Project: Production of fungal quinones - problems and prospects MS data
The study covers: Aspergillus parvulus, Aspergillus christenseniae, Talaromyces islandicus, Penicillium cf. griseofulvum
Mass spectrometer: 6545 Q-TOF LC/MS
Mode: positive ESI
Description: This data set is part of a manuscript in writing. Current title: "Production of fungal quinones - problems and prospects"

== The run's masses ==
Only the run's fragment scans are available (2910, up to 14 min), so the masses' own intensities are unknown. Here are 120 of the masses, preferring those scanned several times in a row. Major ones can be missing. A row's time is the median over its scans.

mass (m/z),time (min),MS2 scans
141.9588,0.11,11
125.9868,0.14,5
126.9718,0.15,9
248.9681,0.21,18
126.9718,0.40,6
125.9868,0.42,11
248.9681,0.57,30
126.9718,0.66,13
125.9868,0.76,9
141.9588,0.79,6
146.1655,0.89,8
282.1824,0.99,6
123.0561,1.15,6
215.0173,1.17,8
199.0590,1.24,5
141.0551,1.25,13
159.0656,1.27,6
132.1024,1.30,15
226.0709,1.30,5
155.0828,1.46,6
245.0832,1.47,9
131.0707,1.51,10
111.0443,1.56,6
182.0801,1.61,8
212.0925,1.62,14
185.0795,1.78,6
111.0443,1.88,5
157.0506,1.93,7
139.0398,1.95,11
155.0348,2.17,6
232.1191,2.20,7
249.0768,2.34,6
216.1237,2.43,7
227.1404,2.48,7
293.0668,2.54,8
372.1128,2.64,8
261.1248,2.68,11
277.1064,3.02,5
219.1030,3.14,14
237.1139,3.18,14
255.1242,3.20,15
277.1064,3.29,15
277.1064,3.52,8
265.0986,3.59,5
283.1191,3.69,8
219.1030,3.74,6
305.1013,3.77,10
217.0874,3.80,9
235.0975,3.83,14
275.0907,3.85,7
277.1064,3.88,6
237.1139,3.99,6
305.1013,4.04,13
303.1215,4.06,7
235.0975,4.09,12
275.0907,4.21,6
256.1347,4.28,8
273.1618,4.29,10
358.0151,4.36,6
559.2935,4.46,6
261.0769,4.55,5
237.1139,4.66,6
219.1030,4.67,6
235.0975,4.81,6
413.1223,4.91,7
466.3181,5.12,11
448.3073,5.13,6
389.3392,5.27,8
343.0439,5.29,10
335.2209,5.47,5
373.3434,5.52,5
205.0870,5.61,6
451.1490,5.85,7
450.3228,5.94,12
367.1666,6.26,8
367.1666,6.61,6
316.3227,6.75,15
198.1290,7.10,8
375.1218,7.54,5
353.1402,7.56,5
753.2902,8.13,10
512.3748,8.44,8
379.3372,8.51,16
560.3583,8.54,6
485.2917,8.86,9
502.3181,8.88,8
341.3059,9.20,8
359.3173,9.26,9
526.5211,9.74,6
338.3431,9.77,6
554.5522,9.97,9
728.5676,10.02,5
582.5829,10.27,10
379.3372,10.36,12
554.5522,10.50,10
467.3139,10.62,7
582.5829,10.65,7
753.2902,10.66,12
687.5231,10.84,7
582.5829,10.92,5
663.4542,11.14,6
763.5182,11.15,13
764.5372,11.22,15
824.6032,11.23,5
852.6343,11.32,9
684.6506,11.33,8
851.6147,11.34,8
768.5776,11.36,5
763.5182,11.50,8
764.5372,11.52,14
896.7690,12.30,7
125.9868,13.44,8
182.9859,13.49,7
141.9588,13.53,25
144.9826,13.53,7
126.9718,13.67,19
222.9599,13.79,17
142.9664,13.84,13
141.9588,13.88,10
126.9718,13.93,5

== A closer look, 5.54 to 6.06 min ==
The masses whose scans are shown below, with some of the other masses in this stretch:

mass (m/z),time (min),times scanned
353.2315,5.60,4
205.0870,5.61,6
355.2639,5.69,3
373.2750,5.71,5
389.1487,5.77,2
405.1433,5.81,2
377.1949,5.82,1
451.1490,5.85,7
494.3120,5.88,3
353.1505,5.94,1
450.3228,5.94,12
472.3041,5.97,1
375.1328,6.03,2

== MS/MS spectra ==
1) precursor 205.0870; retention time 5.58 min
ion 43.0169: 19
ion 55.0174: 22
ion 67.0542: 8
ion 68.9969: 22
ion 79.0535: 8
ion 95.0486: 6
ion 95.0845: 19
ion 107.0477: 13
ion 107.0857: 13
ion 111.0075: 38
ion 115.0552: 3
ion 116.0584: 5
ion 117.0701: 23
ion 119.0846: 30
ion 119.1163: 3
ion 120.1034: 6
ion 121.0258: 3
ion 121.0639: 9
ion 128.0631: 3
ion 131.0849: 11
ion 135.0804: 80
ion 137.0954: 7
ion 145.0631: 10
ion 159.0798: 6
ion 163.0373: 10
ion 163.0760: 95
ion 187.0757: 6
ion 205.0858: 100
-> C12H13O3+; most likely C12H12O3 as [M+H]+. No structure assigned. Confidence 0.74.
Candidates for C12H12O3 [M+H]+, with the chance of each: 12% CC=CC=CC=Cc1cc(O)cc(=O)o1 (in silico); 88% none of these
Assigned peaks: m/z 43.0169 C2H3O+ loss of C10H10O2; m/z 55.0174 C3H3O+ loss of C9H10O2; m/z 67.0542 C5H7+ loss of C7H6O3; m/z 68.9969 C3HO2+ loss of C9H12O; m/z 79.0535 C6H7+ loss of C6H6O3; m/z 95.0486 C6H7O+ loss of C6H6O2; m/z 107.0857 C8H11+ loss of C4H2O3; m/z 111.0075 C5H3O3+ loss of C7H10; m/z 117.0701 C9H9+ loss of C3H4O3; m/z 119.0846 C9H11+ loss of C3H2O3; m/z 121.0639 C8H9O+ loss of C4H4O2; m/z 131.0849 C10H11+ loss of C2H2O3; m/z 135.0804 C9H11O+ loss of C3H2O2; m/z 159.0798 C11H11O+ loss of CH2O2; m/z 187.0757 C12H11O2+ loss of H2O; m/z 205.0858 C12H13O3+ (precursor)

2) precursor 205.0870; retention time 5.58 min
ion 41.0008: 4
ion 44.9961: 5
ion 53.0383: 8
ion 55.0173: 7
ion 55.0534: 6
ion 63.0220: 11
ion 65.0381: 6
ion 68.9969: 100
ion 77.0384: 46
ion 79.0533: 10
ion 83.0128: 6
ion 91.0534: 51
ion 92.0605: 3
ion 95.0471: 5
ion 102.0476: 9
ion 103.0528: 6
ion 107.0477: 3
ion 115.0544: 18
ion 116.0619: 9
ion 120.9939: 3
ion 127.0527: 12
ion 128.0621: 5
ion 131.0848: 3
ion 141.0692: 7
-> Ion formula C12H13O3+; adduct and structure open. Confidence 0.99.
Assigned peaks: m/z 44.9961 CHO2+ loss of C11H12O; m/z 53.0383 C4H5+ loss of C8H8O3; m/z 55.0173 C3H3O+ loss of C9H10O2; m/z 55.0534 C4H7+ loss of C8H6O3; m/z 63.0220 C5H3+ loss of C7H10O3; m/z 65.0381 C5H5+ loss of C7H8O3; m/z 68.9969 C3HO2+ loss of C9H12O; m/z 77.0384 C6H5+ loss of C6H8O3; m/z 79.0533 C6H7+ loss of C6H6O3; m/z 83.0128 C4H3O2+ loss of C8H10O; m/z 91.0534 C7H7+ loss of C5H6O3; m/z 115.0544 C9H7+ loss of C3H6O3; m/z 141.0692 C11H9+ loss of CH2O2 + H2O

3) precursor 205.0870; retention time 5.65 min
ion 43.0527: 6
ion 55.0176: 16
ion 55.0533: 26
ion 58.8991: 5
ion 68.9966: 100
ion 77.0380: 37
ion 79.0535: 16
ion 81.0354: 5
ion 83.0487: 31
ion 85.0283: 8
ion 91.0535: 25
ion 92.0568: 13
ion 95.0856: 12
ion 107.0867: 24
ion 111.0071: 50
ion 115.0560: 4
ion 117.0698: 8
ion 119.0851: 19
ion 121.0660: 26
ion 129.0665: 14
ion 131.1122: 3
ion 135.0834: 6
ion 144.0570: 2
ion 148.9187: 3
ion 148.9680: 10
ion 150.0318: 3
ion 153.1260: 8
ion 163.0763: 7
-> C12H13O3+; most likely C12H12O3 as [M+H]+. No structure assigned. Confidence 0.75.
Candidates for C12H12O3 [M+H]+, with the chance of each: 15% CC=CC=CC=Cc1cc(O)cc(=O)o1 (in silico); 85% none of these
Assigned peaks: m/z 55.0176 C3H3O+ loss of C9H10O2; m/z 55.0533 C4H7+ loss of C8H6O3; m/z 68.9966 C3HO2+ loss of C9H12O; m/z 77.0380 C6H5+ loss of C6H8O3; m/z 79.0535 C6H7+ loss of C6H6O3; m/z 83.0487 C5H7O+ loss of C7H6O2; m/z 85.0283 C4H5O2+ loss of C8H8O; m/z 91.0535 C7H7+ loss of C5H6O3; m/z 111.0071 C5H3O3+ loss of C7H10; m/z 117.0698 C9H9+ loss of C3H4O3; m/z 119.0851 C9H11+ loss of C3H2O3

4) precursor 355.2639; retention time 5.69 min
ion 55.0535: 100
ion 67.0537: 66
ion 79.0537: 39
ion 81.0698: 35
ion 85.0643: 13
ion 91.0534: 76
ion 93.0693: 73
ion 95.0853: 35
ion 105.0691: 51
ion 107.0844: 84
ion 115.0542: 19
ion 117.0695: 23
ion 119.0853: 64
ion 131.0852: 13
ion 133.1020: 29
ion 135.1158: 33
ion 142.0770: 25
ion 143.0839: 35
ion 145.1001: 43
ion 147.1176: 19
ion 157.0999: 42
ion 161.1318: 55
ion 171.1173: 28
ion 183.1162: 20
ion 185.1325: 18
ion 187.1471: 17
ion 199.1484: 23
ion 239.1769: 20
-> Ion formula C24H35O2+; adduct and structure open. Confidence 0.99. Likely class: Steroids and steroid derivatives.
Assigned peaks: m/z 55.0535 C4H7+; m/z 67.0537 C5H7+; m/z 79.0537 C6H7+; m/z 81.0698 C6H9+; m/z 85.0643 C5H9O+; m/z 91.0534 C7H7+; m/z 93.0693 C7H9+; m/z 95.0853 C7H11+; m/z 105.0691 C8H9+; m/z 107.0844 C8H11+; m/z 115.0542 C9H7+; m/z 117.0695 C9H9+; m/z 119.0853 C9H11+; m/z 131.0852 C10H11+; m/z 135.1158 C10H15+; m/z 142.0770 C11H10+•; m/z 145.1001 C11H13+; m/z 157.0999 C12H13+ loss of C12H22O2; m/z 161.1318 C12H17+ loss of C12H18O2; m/z 183.1162 C14H15+ loss of C10H20O2; m/z 185.1325 C14H17+ loss of C10H18O2; m/z 187.1471 C14H19+ loss of C10H16O2; m/z 199.1484 C15H19+ loss of C9H16O2

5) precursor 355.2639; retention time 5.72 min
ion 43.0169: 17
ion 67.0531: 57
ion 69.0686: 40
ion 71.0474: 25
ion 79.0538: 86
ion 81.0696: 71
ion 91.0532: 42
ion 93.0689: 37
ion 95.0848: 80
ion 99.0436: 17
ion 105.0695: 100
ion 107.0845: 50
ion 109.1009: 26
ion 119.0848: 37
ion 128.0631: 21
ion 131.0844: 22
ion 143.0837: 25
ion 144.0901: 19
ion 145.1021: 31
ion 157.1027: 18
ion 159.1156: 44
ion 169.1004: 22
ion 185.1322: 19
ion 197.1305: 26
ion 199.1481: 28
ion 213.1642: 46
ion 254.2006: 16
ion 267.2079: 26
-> Fragments with one fitting formula: 169.1004 C13H13+, 159.1156 C12H15+, 131.0844 C10H11+, 119.0848 C9H11+, 109.1009 C8H13+, 107.0845 C8H11+, 105.0695 C8H9+, 95.0848 C7H11+, 93.0689 C7H9+, 91.0532 C7H7+, 81.0696 C6H9+, 79.0538 C6H7+, 67.0531 C5H7+, 43.0169 C2H3O+. No formula scored well. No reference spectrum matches.

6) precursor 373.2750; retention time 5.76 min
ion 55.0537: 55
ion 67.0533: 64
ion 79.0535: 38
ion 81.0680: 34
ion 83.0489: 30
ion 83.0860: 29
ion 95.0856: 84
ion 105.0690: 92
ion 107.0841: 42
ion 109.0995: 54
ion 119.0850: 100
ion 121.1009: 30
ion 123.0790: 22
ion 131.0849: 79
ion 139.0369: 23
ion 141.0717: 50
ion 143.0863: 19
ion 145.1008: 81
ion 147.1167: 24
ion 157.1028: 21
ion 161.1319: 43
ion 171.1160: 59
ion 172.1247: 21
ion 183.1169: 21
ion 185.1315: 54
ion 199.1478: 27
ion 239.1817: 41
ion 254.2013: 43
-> Ion formula C24H37O3+; adduct and structure open. Confidence 0.98. Likely class: Steroids and steroid derivatives.
Assigned peaks: m/z 55.0537 C4H7+; m/z 67.0533 C5H7+; m/z 79.0535 C6H7+; m/z 83.0489 C5H7O+; m/z 83.0860 C6H11+; m/z 95.0856 C7H11+; m/z 105.0690 C8H9+; m/z 119.0850 C9H11+; m/z 121.1009 C9H13+; m/z 131.0849 C10H11+; m/z 145.1008 C11H13+; m/z 147.1167 C11H15+; m/z 161.1319 C12H17+; m/z 171.1160 C13H15+; m/z 172.1247 C13H16+•; m/z 183.1169 C14H15+ loss of C10H22O3; m/z 185.1315 C14H17+ loss of C10H20O3; m/z 199.1478 C15H19+ loss of C9H18O3; m/z 254.2013 C19H26+•

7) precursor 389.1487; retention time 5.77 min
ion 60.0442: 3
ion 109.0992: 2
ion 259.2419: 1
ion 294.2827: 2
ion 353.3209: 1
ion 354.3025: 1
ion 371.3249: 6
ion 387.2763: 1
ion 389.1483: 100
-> Ion formula C21H22N2NaO4+; adduct and structure open. This ion alone may not settle the call.

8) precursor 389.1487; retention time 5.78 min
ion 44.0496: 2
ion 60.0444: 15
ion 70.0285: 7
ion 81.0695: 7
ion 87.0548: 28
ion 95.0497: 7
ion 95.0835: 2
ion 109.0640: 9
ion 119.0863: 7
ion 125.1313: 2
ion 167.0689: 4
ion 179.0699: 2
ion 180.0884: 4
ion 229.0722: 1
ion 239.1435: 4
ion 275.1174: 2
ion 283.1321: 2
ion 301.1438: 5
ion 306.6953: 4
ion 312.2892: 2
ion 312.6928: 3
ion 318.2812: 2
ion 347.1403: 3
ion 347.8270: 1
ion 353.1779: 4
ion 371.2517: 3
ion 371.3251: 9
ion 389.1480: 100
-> C21H22N2NaO4+; most likely C21H22N2O4 as [M+Na]+. No structure assigned. This ion alone may not settle the call. Confidence 0.84.
Assigned peaks: m/z 44.0496 C2H6N+; m/z 60.0444 C2H6NO+; m/z 70.0285 C3H4NO+; m/z 81.0695 C6H9+; m/z 87.0548 C3H7N2O+; m/z 95.0497 C6H7O+; m/z 109.0640 C7H9O+; m/z 125.1313 C9H17+; m/z 167.0689 C9H11O3+; m/z 179.0699 C10H11O3+; m/z 180.0884 C9H12N2O2+•; m/z 229.0722 C14H10N2Na+ loss of C7H12O4; m/z 239.1435 C17H19O+ loss of C4H3N2NaO3; m/z 275.1174 C18H15N2O+ loss of C3H7NaO3; m/z 283.1321 C18H19O3+ loss of C3H3N2NaO; m/z 301.1438 C18H21O4+ loss of C3HN2Na; m/z 389.1480 C21H22N2NaO4+ (precursor)

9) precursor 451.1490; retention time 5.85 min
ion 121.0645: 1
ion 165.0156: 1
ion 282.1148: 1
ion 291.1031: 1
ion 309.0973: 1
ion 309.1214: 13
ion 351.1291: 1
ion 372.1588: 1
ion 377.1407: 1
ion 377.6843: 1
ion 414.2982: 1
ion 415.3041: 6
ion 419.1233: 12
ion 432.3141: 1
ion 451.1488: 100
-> Tentative composition C22H24N2NaO7+. A better scan would help confirm this.

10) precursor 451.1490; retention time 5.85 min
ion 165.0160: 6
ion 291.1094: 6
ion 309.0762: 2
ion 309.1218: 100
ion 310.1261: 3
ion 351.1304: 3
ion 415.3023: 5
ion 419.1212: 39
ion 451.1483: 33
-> Tentative composition C22H24N2NaO7+. Confidence 0.77.
Assigned peaks: m/z 165.0160 C6H6NaO4+; m/z 291.1094 C16H16N2NaO2+ loss of C6H8O5; m/z 309.1218 C18H17N2O3+ loss of C4H7NaO4; m/z 419.1212 C21H20N2NaO6+ loss of CH4O; m/z 451.1483 C22H24N2NaO7+ (precursor)

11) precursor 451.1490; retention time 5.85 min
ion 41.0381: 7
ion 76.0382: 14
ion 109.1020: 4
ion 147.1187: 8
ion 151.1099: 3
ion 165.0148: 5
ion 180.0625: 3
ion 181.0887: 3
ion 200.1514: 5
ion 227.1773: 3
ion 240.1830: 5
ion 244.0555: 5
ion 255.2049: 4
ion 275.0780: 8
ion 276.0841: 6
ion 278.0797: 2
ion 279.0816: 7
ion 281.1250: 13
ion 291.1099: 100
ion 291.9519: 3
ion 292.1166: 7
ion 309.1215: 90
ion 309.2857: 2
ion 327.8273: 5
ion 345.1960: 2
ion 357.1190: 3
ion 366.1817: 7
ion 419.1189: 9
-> C22H24N2NaO7+; most likely C22H24N2O7 as [M+Na]+. No structure assigned. Confidence 0.75.
Assigned peaks: m/z 41.0381 C3H5+; m/z 76.0382 C2H6NO2+; m/z 165.0148 C6H6NaO4+; m/z 275.0780 C15H12N2NaO2+ loss of C7H12O5; m/z 276.0841 C12H15NNaO5+ loss of C10H9NO2; m/z 279.0816 C12H16NaO6+ loss of C10H8N2O; m/z 281.1250 C15H18N2NaO2+ loss of C7H6O5; m/z 291.1099 C16H16N2NaO2+ loss of C6H8O5; m/z 292.1166 C15H18NO5+ loss of C7H6NNaO2; m/z 419.1189 C21H20N2NaO6+ loss of CH4O

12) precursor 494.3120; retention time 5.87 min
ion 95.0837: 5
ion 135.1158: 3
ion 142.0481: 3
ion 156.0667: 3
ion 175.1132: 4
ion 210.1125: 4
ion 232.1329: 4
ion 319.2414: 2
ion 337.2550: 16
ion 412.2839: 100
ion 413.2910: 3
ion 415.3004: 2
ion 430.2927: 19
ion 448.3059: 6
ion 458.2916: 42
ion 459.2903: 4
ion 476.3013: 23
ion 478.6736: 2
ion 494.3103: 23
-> C27H44NO7+; most likely C27H43NO7 as [M+H]+. No structure assigned. Confidence 0.75. Likely class: Steroids and steroid derivatives.
Assigned peaks: m/z 232.1329 C14H18NO2+; m/z 412.2839 C26H38NO3+; m/z 430.2927 C26H40NO4+ loss of CH2O2 + H2O; m/z 448.3059 C26H42NO5+ loss of CH2O2; m/z 476.3013 C27H42NO6+ loss of H2O; m/z 494.3103 C27H44NO7+ (precursor)

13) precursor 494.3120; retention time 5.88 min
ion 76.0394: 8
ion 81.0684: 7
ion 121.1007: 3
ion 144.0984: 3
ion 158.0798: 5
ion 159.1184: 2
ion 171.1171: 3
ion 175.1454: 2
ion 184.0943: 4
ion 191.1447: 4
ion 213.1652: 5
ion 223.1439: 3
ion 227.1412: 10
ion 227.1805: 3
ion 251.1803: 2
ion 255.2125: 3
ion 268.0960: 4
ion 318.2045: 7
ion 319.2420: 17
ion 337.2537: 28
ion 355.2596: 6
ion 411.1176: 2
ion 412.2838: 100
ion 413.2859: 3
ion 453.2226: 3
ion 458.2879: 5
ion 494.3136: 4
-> C27H44NO7+; most likely C27H43NO7 as [M+H]+. No structure assigned. Confidence 0.81. Likely class: Steroids and steroid derivatives.
Candidates for C27H43NO7 [M+H]+, with the chance of each: 7% CC(CCC(=O)NCC(=O)O)C1CCC2C3C(O)CC4CC(OC=O)CCC4(C)C3CC(O)C12C (in silico); 3% CC(CCC(=O)NCC(=O)O)C1CCC2C3C(OC=O)CC4CC(O)CCC4(C)C3CC(O)C12C (in silico); 90% none of these
Assigned peaks: m/z 76.0394 C2H6NO2+; m/z 158.0798 C7H12NO3+; m/z 227.1412 C16H19O+; m/z 268.0960 C16H14NO3+; m/z 318.2045 C19H28NO3+ loss of C8H16O4; m/z 319.2420 C24H31+; m/z 412.2838 C26H38NO3+; m/z 458.2879 C27H40NO5+ loss of 2 H2O; m/z 494.3136 C27H44NO7+ (precursor)

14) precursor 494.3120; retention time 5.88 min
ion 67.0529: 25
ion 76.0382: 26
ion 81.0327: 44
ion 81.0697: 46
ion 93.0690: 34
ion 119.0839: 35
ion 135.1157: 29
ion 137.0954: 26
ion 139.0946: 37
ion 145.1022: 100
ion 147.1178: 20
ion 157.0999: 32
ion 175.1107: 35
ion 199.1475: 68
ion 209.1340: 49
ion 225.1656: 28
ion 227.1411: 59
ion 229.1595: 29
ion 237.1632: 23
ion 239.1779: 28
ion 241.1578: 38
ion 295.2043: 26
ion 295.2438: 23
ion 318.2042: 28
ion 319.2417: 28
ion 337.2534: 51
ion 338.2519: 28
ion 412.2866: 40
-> Tentative composition C27H44NO7+. Confidence 0.79.
Assigned peaks: m/z 76.0382 C2H6NO2+; m/z 81.0327 C5H5O+; m/z 81.0697 C6H9+; m/z 93.0690 C7H9+; m/z 135.1157 C10H15+; m/z 137.0954 C9H13O+; m/z 157.0999 C12H13+; m/z 175.1107 C12H15O+; m/z 199.1475 C15H19+; m/z 227.1411 C16H19O+; m/z 237.1632 C18H21+; m/z 239.1779 C18H23+; m/z 241.1578 C17H21O+; m/z 318.2042 C19H28NO3+ loss of C8H16O4; m/z 319.2417 C24H31+; m/z 338.2519 C16H36NO6+ loss of C11H8O

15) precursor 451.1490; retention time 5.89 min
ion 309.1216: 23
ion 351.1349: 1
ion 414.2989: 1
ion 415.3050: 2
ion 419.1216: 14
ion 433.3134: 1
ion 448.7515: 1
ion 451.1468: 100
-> Tentative composition C22H24N2NaO7+. Confidence 0.77.
Assigned peaks: m/z 419.1216 C21H20N2NaO6+ loss of CH4O; m/z 451.1468 C22H24N2NaO7+ (precursor)

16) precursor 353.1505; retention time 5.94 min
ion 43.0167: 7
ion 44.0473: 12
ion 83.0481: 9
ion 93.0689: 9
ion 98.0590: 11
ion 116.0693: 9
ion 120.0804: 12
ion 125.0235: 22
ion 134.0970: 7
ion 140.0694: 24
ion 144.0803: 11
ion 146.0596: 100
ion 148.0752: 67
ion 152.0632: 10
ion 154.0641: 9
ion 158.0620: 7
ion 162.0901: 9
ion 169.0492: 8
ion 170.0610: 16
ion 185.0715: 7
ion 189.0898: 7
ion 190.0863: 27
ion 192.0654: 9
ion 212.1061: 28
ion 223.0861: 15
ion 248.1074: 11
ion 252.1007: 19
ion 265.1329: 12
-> C20H21N2O4+; most likely C20H20N2O4 as [M+H]+. No structure assigned. Confidence 0.91.
Assigned peaks: m/z 83.0481 C5H7O+; m/z 93.0689 C7H9+; m/z 98.0590 C5H8NO+; m/z 116.0693 C5H10NO2+; m/z 120.0804 C8H10N+; m/z 125.0235 C6H5O3+; m/z 140.0694 C7H10NO2+; m/z 144.0803 C10H10N+; m/z 146.0596 C9H8NO+; m/z 148.0752 C9H10NO+; m/z 154.0641 C11H8N+ loss of C9H13NO4; m/z 162.0901 C10H12NO+ loss of C10H9NO3; m/z 169.0492 C8H9O4+ loss of C12H12N2; m/z 189.0898 C12H13O2+ loss of C8H8N2O2; m/z 190.0863 C11H12NO2+ loss of C9H9NO2; m/z 192.0654 C10H10NO3+ loss of C10H11NO; m/z 212.1061 C14H14NO+ loss of C6H7NO3; m/z 223.0861 C14H11N2O+ loss of C6H10O3; m/z 248.1074 C17H14NO+ loss of C3H7NO3; m/z 252.1007 C16H14NO2+ loss of C4H7NO2; m/z 265.1329 C17H17N2O+ loss of C3H4O3

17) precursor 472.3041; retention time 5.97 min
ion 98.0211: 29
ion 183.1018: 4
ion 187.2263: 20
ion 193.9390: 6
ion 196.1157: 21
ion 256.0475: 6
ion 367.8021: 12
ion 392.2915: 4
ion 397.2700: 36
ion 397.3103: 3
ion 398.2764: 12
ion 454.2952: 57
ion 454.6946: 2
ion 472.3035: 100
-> Ion formula C26H43NNaO5+; adduct and structure open.

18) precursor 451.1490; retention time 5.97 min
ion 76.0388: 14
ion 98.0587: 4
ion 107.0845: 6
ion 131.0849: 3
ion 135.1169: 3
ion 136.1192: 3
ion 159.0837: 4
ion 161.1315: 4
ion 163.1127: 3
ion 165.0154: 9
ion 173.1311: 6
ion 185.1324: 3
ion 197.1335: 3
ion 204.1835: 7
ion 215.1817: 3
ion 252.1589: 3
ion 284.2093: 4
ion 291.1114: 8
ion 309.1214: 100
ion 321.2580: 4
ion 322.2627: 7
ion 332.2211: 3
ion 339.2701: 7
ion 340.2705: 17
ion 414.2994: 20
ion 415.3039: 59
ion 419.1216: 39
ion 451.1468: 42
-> Tentative composition C22H24N2NaO7+. A better scan would help confirm this. Confidence 0.75.
Assigned peaks: m/z 76.0388 C2H6NO2+; m/z 107.0845 C8H11+; m/z 161.1315 C12H17+; m/z 165.0154 C6H6NaO4+; m/z 173.1311 C13H17+; m/z 291.1114 C18H15N2O2+ loss of C4H9NaO5; m/z 419.1216 C21H20N2NaO6+ loss of CH4O; m/z 451.1468 C22H24N2NaO7+ (precursor)

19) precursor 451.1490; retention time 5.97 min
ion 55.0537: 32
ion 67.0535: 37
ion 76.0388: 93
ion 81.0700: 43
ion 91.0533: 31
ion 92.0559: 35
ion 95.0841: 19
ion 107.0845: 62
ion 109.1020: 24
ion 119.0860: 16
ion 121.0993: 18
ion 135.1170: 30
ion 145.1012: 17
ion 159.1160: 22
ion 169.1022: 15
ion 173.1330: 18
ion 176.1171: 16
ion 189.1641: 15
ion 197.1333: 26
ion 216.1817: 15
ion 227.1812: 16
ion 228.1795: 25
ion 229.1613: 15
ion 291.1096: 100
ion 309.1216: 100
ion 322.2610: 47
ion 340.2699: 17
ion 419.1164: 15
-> C22H24N2NaO7+; most likely C22H24N2O7 as [M+Na]+. No structure assigned. A better scan would help confirm this. Confidence 0.73.
Assigned peaks: m/z 55.0537 C4H7+; m/z 67.0535 C5H7+; m/z 76.0388 C2H6NO2+; m/z 81.0700 C6H9+; m/z 91.0533 C7H7+; m/z 107.0845 C8H11+; m/z 119.0860 C9H11+; m/z 135.1170 C10H15+; m/z 145.1012 C11H13+; m/z 159.1160 C12H15+; m/z 189.1641 C14H21+; m/z 291.1096 C16H16N2NaO2+ loss of C6H8O5

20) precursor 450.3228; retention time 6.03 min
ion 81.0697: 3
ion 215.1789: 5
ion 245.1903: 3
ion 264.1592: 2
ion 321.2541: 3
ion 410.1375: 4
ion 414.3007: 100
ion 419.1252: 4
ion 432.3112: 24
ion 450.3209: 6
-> Glycoursodeoxycholic acid, CC(CCC(=O)NCC(=O)O)C1CCC2C3C(O)CC4CC(O)CCC4(C)C3CCC12C or a close isomer (C26H43NO5, [M+H]+). Confidence 0.95. Likely class: Steroids and steroid derivatives.
Assigned peaks: m/z 215.1789 C16H23+; m/z 414.3007 C26H40NO3+ loss of 2 H2O; m/z 432.3112 C26H42NO4+ loss of H2O; m/z 450.3209 C26H44NO5+ (precursor)

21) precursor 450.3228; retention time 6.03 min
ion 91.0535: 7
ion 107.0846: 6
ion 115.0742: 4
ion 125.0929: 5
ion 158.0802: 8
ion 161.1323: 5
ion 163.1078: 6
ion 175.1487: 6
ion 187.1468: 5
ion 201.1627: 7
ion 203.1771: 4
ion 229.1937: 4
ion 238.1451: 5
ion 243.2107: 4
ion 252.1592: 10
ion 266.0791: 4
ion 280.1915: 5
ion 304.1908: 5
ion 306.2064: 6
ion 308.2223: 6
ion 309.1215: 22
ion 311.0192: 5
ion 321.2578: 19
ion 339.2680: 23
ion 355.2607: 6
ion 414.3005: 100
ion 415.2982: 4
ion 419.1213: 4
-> [M+H]+ of C26H43NO5; best candidate, uncertain: glycodeoxycholic acid, CC(CCC(=O)NCC(=O)O)C1CCC2C3CCC4CC(O)CCC4(C)C3CC(O)C12C. Confidence 0.69.
Candidates for C26H43NO5 [M+H]+, with the chance of each: 69% glycodeoxycholic acid, CC(CCC(=O)NCC(=O)O)C1CCC2C3CCC4CC(O)CCC4(C)C3CC(O)C12C; 6% Glycoursodeoxycholic acid, CC(CCC(=O)NCC(=O)O)C1CCC2C3C(O)CC4CC(O)CCC4(C)C3CCC12C; 25% none of these
Assigned peaks: m/z 91.0535 C7H7+; m/z 107.0846 C8H11+; m/z 115.0742 C6H11O2+; m/z 158.0802 C7H12NO3+; m/z 161.1323 C12H17+; m/z 187.1468 C14H19+; m/z 201.1627 C15H21+; m/z 229.1937 C17H25+; m/z 243.2107 C18H27+; m/z 252.1592 C14H22NO3+ loss of C12H22O2; m/z 304.1908 C18H26NO3+ loss of C8H18O2; m/z 306.2064 C18H28NO3+ loss of C8H16O2; m/z 308.2223 C18H30NO3+ loss of C8H14O2; m/z 321.2578 C24H33+; m/z 339.2680 C24H35O+; m/z 355.2607 C24H35O2+; m/z 414.3005 C26H40NO3+ loss of 2 H2O

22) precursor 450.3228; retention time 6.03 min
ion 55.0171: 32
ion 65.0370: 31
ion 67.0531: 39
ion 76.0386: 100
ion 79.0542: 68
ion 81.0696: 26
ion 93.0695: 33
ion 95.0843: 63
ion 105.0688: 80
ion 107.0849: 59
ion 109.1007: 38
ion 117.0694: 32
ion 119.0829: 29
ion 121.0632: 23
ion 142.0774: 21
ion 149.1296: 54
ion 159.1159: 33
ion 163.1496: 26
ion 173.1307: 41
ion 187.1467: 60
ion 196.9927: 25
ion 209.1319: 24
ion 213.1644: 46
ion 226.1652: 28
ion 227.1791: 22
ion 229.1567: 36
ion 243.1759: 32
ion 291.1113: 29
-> Ion formula C26H44NO5+; adduct and structure open. Confidence 1.00. Likely class: Steroids and steroid derivatives.
Candidates for C26H43NO5 [M+H]+, with the chance of each: 26% glycodeoxycholic acid, CC(CCC(=O)NCC(=O)O)C1CCC2C3CCC4CC(O)CCC4(C)C3CC(O)C12C; 74% none of these
Assigned peaks: m/z 55.0171 C3H3O+; m/z 67.0531 C5H7+; m/z 76.0386 C2H6NO2+; m/z 79.0542 C6H7+; m/z 81.0696 C6H9+; m/z 93.0695 C7H9+; m/z 95.0843 C7H11+; m/z 105.0688 C8H9+; m/z 107.0849 C8H11+; m/z 109.1007 C8H13+; m/z 117.0694 C9H9+; m/z 142.0774 C11H10+•; m/z 159.1159 C12H15+; m/z 187.1467 C14H19+; m/z 209.1319 C16H17+; m/z 227.1791 C17H23+; m/z 229.1567 C16H21O+

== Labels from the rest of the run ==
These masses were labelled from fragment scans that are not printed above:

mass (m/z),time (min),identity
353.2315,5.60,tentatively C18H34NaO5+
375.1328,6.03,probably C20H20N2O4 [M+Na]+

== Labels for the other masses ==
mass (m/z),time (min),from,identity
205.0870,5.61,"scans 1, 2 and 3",probably C12H12O3 [M+H]+
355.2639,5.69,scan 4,C24H35O2+
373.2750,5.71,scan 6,C24H37O3+
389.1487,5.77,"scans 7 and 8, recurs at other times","probably C21H22N2O4 [M+Na]+ (perhaps background, or a peak's tail)"
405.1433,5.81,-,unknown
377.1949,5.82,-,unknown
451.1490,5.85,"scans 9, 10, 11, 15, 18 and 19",probably C22H24N2O7 [M+Na]+
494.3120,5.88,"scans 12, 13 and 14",probably C27H43NO7 [M+H]+
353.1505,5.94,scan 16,probably C20H20N2O4 [M+H]+
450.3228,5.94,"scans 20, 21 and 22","Glycoursodeoxycholic acid or an isomer, C26H43NO5 [M+H]+"
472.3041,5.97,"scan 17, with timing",probably [M+Na]+ of the molecule that gives 450.3228 (Glycoursodeoxycholic acid or an isomer)

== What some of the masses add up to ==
- At 5.94 min, 2 masses probably come from one molecule, Glycoursodeoxycholic acid or an isomer (C26H43NO5): 450.3228 [M+H]+ and 472.3041 [M+Na]+.